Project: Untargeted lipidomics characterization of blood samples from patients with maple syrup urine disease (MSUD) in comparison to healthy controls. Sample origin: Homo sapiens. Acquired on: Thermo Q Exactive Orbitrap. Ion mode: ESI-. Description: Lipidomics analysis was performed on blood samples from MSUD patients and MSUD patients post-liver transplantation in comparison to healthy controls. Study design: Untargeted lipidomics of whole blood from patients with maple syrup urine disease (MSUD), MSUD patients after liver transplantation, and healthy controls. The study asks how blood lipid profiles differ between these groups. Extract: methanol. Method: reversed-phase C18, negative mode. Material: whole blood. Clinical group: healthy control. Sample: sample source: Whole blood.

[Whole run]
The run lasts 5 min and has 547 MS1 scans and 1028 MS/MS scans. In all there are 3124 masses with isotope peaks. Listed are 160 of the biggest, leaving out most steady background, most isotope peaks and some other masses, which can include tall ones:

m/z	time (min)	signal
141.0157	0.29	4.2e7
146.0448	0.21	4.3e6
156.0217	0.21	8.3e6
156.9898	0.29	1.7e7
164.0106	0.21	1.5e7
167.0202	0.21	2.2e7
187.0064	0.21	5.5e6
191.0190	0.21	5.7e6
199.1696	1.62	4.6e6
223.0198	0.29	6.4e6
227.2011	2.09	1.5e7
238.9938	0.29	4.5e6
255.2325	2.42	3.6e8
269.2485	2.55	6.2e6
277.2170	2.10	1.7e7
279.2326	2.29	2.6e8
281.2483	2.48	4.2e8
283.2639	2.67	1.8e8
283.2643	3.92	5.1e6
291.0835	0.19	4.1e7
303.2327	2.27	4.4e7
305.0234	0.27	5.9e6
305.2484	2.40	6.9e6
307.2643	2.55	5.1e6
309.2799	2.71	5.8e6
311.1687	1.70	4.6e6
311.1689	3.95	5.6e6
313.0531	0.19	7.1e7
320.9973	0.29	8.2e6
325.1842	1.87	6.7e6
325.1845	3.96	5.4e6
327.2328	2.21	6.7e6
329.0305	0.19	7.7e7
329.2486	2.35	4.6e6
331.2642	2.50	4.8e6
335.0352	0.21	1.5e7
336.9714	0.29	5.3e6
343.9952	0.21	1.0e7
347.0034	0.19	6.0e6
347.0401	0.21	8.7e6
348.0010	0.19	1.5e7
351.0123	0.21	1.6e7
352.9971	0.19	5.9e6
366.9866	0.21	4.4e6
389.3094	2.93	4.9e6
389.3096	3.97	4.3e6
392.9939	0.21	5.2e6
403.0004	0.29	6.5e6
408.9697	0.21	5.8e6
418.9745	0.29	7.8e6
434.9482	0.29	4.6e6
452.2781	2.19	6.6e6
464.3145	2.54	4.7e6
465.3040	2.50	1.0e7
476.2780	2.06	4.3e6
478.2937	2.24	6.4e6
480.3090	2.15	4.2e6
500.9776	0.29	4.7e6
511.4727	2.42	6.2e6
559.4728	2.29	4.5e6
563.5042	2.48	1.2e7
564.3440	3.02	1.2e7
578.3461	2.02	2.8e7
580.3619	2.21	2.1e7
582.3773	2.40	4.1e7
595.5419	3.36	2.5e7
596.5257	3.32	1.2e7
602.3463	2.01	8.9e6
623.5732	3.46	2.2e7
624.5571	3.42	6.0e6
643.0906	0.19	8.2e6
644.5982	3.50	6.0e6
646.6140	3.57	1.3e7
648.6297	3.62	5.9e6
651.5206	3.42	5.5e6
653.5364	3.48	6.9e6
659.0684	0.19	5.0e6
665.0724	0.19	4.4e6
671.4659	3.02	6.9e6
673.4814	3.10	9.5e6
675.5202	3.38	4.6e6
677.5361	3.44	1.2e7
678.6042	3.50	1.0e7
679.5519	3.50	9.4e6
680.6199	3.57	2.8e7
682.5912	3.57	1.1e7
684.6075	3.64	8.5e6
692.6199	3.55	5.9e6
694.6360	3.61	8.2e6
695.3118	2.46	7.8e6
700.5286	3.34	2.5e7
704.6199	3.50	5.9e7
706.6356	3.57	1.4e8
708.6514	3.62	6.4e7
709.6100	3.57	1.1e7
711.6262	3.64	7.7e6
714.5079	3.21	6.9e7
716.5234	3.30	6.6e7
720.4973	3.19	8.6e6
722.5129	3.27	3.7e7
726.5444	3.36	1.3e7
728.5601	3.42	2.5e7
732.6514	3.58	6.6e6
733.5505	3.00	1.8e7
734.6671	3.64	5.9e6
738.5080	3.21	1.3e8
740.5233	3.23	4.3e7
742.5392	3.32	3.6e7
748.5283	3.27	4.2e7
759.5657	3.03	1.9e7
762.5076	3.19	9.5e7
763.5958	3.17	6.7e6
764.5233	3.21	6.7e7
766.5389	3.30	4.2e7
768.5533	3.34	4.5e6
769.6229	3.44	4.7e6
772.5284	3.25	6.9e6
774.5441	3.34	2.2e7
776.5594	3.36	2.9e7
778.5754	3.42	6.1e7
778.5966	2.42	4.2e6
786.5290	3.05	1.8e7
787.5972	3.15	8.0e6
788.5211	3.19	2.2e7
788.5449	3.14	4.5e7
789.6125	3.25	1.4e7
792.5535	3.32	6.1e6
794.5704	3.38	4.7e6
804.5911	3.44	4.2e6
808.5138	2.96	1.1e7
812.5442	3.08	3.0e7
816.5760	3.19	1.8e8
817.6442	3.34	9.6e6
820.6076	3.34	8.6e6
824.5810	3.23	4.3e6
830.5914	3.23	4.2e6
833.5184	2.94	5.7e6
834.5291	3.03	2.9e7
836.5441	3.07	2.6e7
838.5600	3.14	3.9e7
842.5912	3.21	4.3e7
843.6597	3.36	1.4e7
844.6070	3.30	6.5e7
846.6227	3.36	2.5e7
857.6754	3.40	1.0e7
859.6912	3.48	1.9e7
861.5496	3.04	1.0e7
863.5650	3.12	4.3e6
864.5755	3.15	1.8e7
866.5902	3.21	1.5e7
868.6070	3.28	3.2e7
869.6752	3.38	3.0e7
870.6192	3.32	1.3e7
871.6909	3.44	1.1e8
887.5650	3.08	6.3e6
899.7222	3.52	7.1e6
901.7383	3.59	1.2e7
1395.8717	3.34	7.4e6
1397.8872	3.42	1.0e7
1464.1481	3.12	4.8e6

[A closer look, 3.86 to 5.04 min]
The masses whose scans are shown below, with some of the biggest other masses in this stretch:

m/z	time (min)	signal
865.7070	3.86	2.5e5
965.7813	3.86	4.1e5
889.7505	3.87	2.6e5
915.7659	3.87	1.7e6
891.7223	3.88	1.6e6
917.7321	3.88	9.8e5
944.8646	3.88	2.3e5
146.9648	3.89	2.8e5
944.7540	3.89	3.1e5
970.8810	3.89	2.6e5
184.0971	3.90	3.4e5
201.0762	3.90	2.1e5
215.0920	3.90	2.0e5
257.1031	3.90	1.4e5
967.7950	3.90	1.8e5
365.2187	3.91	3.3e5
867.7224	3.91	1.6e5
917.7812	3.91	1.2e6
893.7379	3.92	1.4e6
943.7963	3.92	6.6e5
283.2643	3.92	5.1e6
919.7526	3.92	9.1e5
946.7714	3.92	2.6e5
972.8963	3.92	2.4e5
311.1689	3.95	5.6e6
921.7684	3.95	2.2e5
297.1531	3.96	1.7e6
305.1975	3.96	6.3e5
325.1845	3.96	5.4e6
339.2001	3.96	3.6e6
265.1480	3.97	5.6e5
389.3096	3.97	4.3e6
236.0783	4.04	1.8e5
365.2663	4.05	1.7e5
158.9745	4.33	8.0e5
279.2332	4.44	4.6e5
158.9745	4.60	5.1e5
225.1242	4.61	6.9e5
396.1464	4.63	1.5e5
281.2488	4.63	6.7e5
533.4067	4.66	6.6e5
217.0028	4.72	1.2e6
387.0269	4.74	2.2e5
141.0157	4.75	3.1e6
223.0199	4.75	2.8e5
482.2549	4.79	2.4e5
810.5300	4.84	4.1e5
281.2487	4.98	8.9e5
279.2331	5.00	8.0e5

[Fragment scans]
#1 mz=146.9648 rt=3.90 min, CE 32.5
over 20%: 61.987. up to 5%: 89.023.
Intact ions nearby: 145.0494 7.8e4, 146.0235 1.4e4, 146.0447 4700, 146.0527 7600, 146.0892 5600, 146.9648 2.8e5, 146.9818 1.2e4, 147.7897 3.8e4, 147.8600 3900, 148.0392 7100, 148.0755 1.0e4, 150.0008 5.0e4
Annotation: Likely inorganic or metal-containing ion. Estimated probability 0.65.

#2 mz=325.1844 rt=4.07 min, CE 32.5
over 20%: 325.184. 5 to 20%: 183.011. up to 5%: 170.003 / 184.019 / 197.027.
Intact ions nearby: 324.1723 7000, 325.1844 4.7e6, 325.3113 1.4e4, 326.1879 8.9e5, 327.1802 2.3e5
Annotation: Likely formula C18H30O3S ([M-H]-, ion C18H29O3S-). Estimated probability 1.00. Class: Benzene and substituted derivatives.
Candidates for C18H30O3S [M-H]-, with the chance of each:
  4-dodecan-3-ylbenzenesulfonic acid, CCCCCCCCCC(CC)c1ccc(S(=O)(=O)O)cc1, p=0.15
  4-dodecan-6-ylbenzenesulfonic acid, CCCCCCC(CCCCC)c1ccc(S(=O)(=O)O)cc1, p=0.12
  4-dodecan-2-ylbenzenesulfonic acid, CCCCCCCCCCC(C)c1ccc(S(=O)(=O)O)cc1, p=0.06
  Dodecylbenzenesulfonic acid, CCCCCCCCCCCCc1ccc(S(=O)(=O)O)cc1, p=0.05
  none of these, p=0.62
Peak assignments:
  325.184 C18H29O3S- (precursor)
  197.027 C9H9O3S- loss of C9H20
  183.011 C8H7O3S- loss of C10H22

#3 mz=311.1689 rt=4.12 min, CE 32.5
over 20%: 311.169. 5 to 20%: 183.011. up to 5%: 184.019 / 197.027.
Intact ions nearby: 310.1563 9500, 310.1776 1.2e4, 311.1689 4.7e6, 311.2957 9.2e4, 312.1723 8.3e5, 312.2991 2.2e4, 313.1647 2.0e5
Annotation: Likely formula C17H28O3S ([M-H]-, ion C17H27O3S-). Estimated probability 0.99. Class: Benzene and substituted derivatives.
Candidates for C17H28O3S [M-H]-, with the chance of each:
  4-undecan-3-ylbenzenesulfonic acid, CCCCCCCCC(CC)c1ccc(S(=O)(=O)O)cc1, p=0.13
  4-undecan-6-ylbenzenesulfonic acid, CCCCCC(CCCCC)c1ccc(S(=O)(=O)O)cc1, p=0.11
  C11-LAS, CCCCCCC(CCCC)c1ccc(S(=O)(=O)O)cc1, p=0.07
  4-undecan-2-ylbenzenesulfonic acid, CCCCCCCCCC(C)c1ccc(S(=O)(=O)O)cc1, p=0.07
  none of these, p=0.62
Peak assignments:
  311.169 C17H27O3S- (precursor)
  197.027 C9H9O3S- loss of C8H18
  183.011 C8H7O3S- loss of C9H20

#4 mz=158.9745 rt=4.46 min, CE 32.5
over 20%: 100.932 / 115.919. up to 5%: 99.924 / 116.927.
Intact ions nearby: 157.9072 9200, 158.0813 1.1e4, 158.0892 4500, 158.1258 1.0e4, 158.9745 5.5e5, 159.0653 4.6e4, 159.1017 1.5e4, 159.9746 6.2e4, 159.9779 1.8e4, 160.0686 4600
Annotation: Likely inorganic or metal-containing ion. Estimated probability 0.80.

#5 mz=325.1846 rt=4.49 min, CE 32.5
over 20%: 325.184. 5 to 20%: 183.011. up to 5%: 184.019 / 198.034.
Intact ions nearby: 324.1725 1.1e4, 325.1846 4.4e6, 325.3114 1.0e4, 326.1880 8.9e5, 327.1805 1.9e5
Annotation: Likely formula C18H30O3S ([M-H]-, ion C18H29O3S-). Estimated probability 1.00. Class: Benzene and substituted derivatives.
Candidates for C18H30O3S [M-H]-, with the chance of each:
  4-dodecan-2-ylbenzenesulfonic acid, CCCCCCCCCCC(C)c1ccc(S(=O)(=O)O)cc1, p=0.18
  4-dodecan-3-ylbenzenesulfonic acid, CCCCCCCCCC(CC)c1ccc(S(=O)(=O)O)cc1, p=0.12
  4-dodecan-4-ylbenzenesulfonic acid, CCCCCCCCC(CCC)c1ccc(S(=O)(=O)O)cc1, p=0.05
  4-dodecan-5-ylbenzenesulfonic acid, CCCCCCCC(CCCC)c1ccc(S(=O)(=O)O)cc1, p=0.03
  none of these, p=0.62
Peak assignments:
  325.184 C18H29O3S- (precursor)
  184.019 C8H8O3S-•
  183.011 C8H7O3S- loss of C10H22

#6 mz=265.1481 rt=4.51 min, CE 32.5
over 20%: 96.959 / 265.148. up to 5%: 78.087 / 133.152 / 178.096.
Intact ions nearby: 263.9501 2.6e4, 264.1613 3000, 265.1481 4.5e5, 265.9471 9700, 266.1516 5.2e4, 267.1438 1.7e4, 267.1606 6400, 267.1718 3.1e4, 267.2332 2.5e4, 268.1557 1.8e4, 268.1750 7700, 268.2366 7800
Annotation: Ion formula probably C12H25O4S-.

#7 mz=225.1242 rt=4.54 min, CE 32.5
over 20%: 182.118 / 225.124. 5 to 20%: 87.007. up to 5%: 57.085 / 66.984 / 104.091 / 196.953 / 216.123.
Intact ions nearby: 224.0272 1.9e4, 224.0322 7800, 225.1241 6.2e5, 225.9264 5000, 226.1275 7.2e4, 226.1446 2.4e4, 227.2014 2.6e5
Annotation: Likely formula C11H18N2O3 ([M-H]-, ion C11H17N2O3-). Estimated probability 0.82.
Candidates for C11H18N2O3 [M-H]-, with the chance of each:
  pentobarbital, CCCC(C)C1(CC)C(=O)NC(=O)NC1=O, p=0.23
  none of these, p=0.77
Peak assignments:
  225.124 C11H17N2O3- (precursor)
  182.118 C10H16NO2- loss of HNCO

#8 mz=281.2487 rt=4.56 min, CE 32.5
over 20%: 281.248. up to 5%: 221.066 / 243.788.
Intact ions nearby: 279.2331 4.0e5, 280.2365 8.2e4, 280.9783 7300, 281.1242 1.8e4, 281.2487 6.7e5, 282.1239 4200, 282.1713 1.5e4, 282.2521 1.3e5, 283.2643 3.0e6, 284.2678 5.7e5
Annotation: Ion formula C18H33O2-; adduct and structure open. A better scan would help confirm this.

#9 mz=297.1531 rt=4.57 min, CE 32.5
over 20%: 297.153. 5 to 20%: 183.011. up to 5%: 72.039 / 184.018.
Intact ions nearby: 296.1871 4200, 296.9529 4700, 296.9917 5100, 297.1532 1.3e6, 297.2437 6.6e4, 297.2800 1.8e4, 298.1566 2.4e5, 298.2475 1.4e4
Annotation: Likely formula C16H26O3S ([M-H]-, ion C16H25O3S-). Estimated probability 0.93. Class: Benzene and substituted derivatives. A better scan would help confirm this.
Candidates for C16H26O3S [M-H]-, with the chance of each:
  4-decan-3-ylbenzenesulfonic acid, CCCCCCCC(CC)c1ccc(S(=O)(=O)O)cc1, p=0.17
  4-decan-2-ylbenzenesulfonic acid, CCCCCCCCC(C)c1ccc(S(=O)(=O)O)cc1, p=0.06
  4-decylbenzenesulfonic acid, CCCCCCCCCCc1ccc(S(=O)(=O)O)cc1, p=0.04
  4-decan-5-ylbenzenesulfonic acid, CCCCCC(CCCC)c1ccc(S(=O)(=O)O)cc1, p=0.04
  C10-LAS, CCCCCCC(CCC)c1ccc(S(=O)(=O)O)cc1, p=0.03
  none of these, p=0.66
Peak assignments:
  297.153 C16H25O3S- (precursor)
  183.011 C8H7O3S- loss of C8H18

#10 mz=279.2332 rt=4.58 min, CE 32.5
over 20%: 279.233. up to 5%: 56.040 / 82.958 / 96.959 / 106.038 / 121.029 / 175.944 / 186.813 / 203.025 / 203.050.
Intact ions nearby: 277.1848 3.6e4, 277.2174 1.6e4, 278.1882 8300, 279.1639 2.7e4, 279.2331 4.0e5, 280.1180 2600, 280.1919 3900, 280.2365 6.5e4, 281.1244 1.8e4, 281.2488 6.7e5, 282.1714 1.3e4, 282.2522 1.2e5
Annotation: Ion formula probably C18H31O2-. A better scan would help confirm this.

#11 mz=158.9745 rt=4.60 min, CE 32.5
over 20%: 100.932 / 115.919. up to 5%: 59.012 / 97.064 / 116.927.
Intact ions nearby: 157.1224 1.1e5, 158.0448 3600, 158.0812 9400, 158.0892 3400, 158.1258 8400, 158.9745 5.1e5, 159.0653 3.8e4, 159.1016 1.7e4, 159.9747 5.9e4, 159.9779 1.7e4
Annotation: Likely inorganic or metal-containing ion. Estimated probability 0.80.

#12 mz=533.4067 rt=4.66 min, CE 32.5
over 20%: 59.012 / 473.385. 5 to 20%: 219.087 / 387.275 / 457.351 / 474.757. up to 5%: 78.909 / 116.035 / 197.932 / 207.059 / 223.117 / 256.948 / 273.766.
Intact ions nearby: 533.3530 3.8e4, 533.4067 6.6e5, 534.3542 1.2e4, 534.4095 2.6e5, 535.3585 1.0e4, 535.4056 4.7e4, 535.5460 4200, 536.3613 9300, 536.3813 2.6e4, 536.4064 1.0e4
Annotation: Precursor loses C2H4O2 to 473.385. Formula candidates: C30H53N4O4-, score 0.15.

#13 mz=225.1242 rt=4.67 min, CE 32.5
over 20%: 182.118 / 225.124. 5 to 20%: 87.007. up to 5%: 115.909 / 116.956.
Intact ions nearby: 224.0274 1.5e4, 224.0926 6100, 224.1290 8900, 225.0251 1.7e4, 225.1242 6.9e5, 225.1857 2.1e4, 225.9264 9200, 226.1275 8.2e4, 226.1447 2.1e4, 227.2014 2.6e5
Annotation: Likely formula C11H18N2O3 ([M-H]-, ion C11H17N2O3-). Estimated probability 0.81.
Candidates for C11H18N2O3 [M-H]-, with the chance of each:
  pentobarbital, CCCC(C)C1(CC)C(=O)NC(=O)NC1=O, p=0.27
  none of these, p=0.73
Peak assignments:
  225.124 C11H17N2O3- (precursor)
  182.118 C10H16NO2- loss of HNCO

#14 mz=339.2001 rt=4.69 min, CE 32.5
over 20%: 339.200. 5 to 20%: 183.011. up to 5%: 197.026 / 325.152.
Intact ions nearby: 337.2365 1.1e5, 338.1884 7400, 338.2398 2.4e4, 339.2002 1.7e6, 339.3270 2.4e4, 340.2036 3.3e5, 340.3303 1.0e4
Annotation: Ion formula probably C19H31O3S-. Estimated probability 0.68.
Candidates for C19H32O3S [M-H]-, with the chance of each:
  4-tridecan-3-ylbenzenesulfonic acid, CCCCCCCCCCC(CC)c1ccc(S(=O)(=O)O)cc1, p=0.12
  4-tridecylbenzenesulfonic acid, CCCCCCCCCCCCCc1ccc(S(=O)(=O)O)cc1, p=0.06
  none of these, p=0.82
Peak assignments:
  339.200 C19H31O3S- (precursor)
  183.011 C8H7O3S- loss of C11H24

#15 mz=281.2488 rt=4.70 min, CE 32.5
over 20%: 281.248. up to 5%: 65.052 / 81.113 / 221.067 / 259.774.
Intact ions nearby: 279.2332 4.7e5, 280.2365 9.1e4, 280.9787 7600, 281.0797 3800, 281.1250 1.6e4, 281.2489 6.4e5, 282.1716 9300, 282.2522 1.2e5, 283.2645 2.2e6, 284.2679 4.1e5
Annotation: Ion formula probably C18H33O2-.

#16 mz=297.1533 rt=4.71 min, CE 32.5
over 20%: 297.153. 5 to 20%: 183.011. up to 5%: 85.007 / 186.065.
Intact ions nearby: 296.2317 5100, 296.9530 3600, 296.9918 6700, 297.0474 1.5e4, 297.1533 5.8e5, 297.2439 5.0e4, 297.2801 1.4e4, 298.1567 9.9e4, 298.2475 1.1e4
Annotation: Ion formula probably C16H25O3S-. Estimated probability 0.53.
Candidates for C16H26O3S [M-H]-, with the chance of each:
  4-decan-3-ylbenzenesulfonic acid, CCCCCCCC(CC)c1ccc(S(=O)(=O)O)cc1, p=0.12
  none of these, p=0.88
Peak assignments:
  297.153 C16H25O3S- (precursor)
  183.011 C8H7O3S- loss of C8H18

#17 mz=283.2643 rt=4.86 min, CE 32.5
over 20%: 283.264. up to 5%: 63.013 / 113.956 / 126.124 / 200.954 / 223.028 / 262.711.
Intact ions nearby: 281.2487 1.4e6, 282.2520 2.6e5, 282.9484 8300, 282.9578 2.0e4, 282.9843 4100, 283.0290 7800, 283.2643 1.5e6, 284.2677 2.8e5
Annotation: Ion formula probably C18H35O2-.

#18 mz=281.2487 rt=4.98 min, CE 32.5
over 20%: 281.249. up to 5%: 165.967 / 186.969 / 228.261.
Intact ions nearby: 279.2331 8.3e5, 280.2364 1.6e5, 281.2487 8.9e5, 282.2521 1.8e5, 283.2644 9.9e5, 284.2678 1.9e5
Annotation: Likely formula C18H34O2 ([M-H]-, ion C18H33O2-).

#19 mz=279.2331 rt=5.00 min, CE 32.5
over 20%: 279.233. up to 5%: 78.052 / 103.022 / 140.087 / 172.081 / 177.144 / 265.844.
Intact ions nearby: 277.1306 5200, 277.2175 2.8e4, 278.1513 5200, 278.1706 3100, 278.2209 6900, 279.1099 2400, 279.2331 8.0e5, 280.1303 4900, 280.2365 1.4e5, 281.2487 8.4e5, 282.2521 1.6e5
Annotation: Ion formula probably C18H31O2-.

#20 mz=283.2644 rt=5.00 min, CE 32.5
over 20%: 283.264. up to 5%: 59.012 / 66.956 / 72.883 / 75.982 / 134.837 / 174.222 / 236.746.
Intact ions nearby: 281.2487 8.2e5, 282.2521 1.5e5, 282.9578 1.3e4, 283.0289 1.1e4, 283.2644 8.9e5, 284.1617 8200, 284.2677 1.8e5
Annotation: Likely formula C18H36O2 ([M-H]-, ion C18H35O2-).

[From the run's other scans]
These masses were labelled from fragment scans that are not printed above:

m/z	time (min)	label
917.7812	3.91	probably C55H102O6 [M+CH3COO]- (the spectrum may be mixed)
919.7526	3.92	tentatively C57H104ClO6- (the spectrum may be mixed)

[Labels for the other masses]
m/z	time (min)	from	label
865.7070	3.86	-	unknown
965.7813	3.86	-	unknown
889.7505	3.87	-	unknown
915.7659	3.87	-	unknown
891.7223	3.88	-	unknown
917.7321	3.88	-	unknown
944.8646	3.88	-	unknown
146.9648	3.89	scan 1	probably an inorganic or metal-containing ion
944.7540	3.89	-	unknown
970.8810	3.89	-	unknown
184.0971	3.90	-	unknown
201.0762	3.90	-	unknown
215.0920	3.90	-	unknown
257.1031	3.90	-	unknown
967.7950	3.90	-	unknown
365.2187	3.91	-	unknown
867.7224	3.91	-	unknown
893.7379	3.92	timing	probably [M+Cl]- of the molecule that gives 917.7812 (C55H102O6)
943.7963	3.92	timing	probably [M+CH3COO]- of the molecule that gives 919.7526 (tentatively C57H104O6)
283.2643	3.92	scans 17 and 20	probably C18H36O2 [M-H]-
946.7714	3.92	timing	probably [M+NO3]- of the molecule that gives 919.7526 (tentatively C57H104O6)
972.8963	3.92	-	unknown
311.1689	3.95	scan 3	probably C17H28O3S [M-H]-
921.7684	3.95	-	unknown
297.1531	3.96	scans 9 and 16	probably C16H26O3S [M-H]-
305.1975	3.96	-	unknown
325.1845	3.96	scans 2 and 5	probably C18H30O3S [M-H]-
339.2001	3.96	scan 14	tentatively C19H31O3S-
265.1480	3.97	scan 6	tentatively C12H25O4S-
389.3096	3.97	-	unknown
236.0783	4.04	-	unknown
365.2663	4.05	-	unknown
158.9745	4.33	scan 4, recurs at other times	probably an inorganic or metal-containing ion (perhaps background, or a peak's tail)
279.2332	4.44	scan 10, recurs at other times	tentatively C18H31O2- (perhaps background, or a peak's tail)
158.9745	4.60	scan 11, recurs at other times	probably an inorganic or metal-containing ion (perhaps background, or a peak's tail)
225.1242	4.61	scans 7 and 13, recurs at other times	probably C11H18N2O3 [M-H]- (perhaps background, or a peak's tail)
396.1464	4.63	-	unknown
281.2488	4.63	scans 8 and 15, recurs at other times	probably C18H33O2- (perhaps background, or a peak's tail)
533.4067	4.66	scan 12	unknown
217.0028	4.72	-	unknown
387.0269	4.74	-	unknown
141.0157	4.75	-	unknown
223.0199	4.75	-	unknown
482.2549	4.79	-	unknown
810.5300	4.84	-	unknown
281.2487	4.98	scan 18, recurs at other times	probably C18H34O2 [M-H]- (perhaps background, or a peak's tail)
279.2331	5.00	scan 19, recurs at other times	tentatively C18H31O2- (perhaps background, or a peak's tail)

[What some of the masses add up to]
- At 3.91 min, 2 masses probably come from one molecule, C55H102O6: 917.7812 [M+CH3COO]- and 893.7379 [M+Cl]-.
- At 3.92 min, 3 masses probably come from one molecule, C57H104O6: 919.7526 [M+Cl]-, 943.7963 [M+CH3COO]- and 946.7714 [M+NO3]-.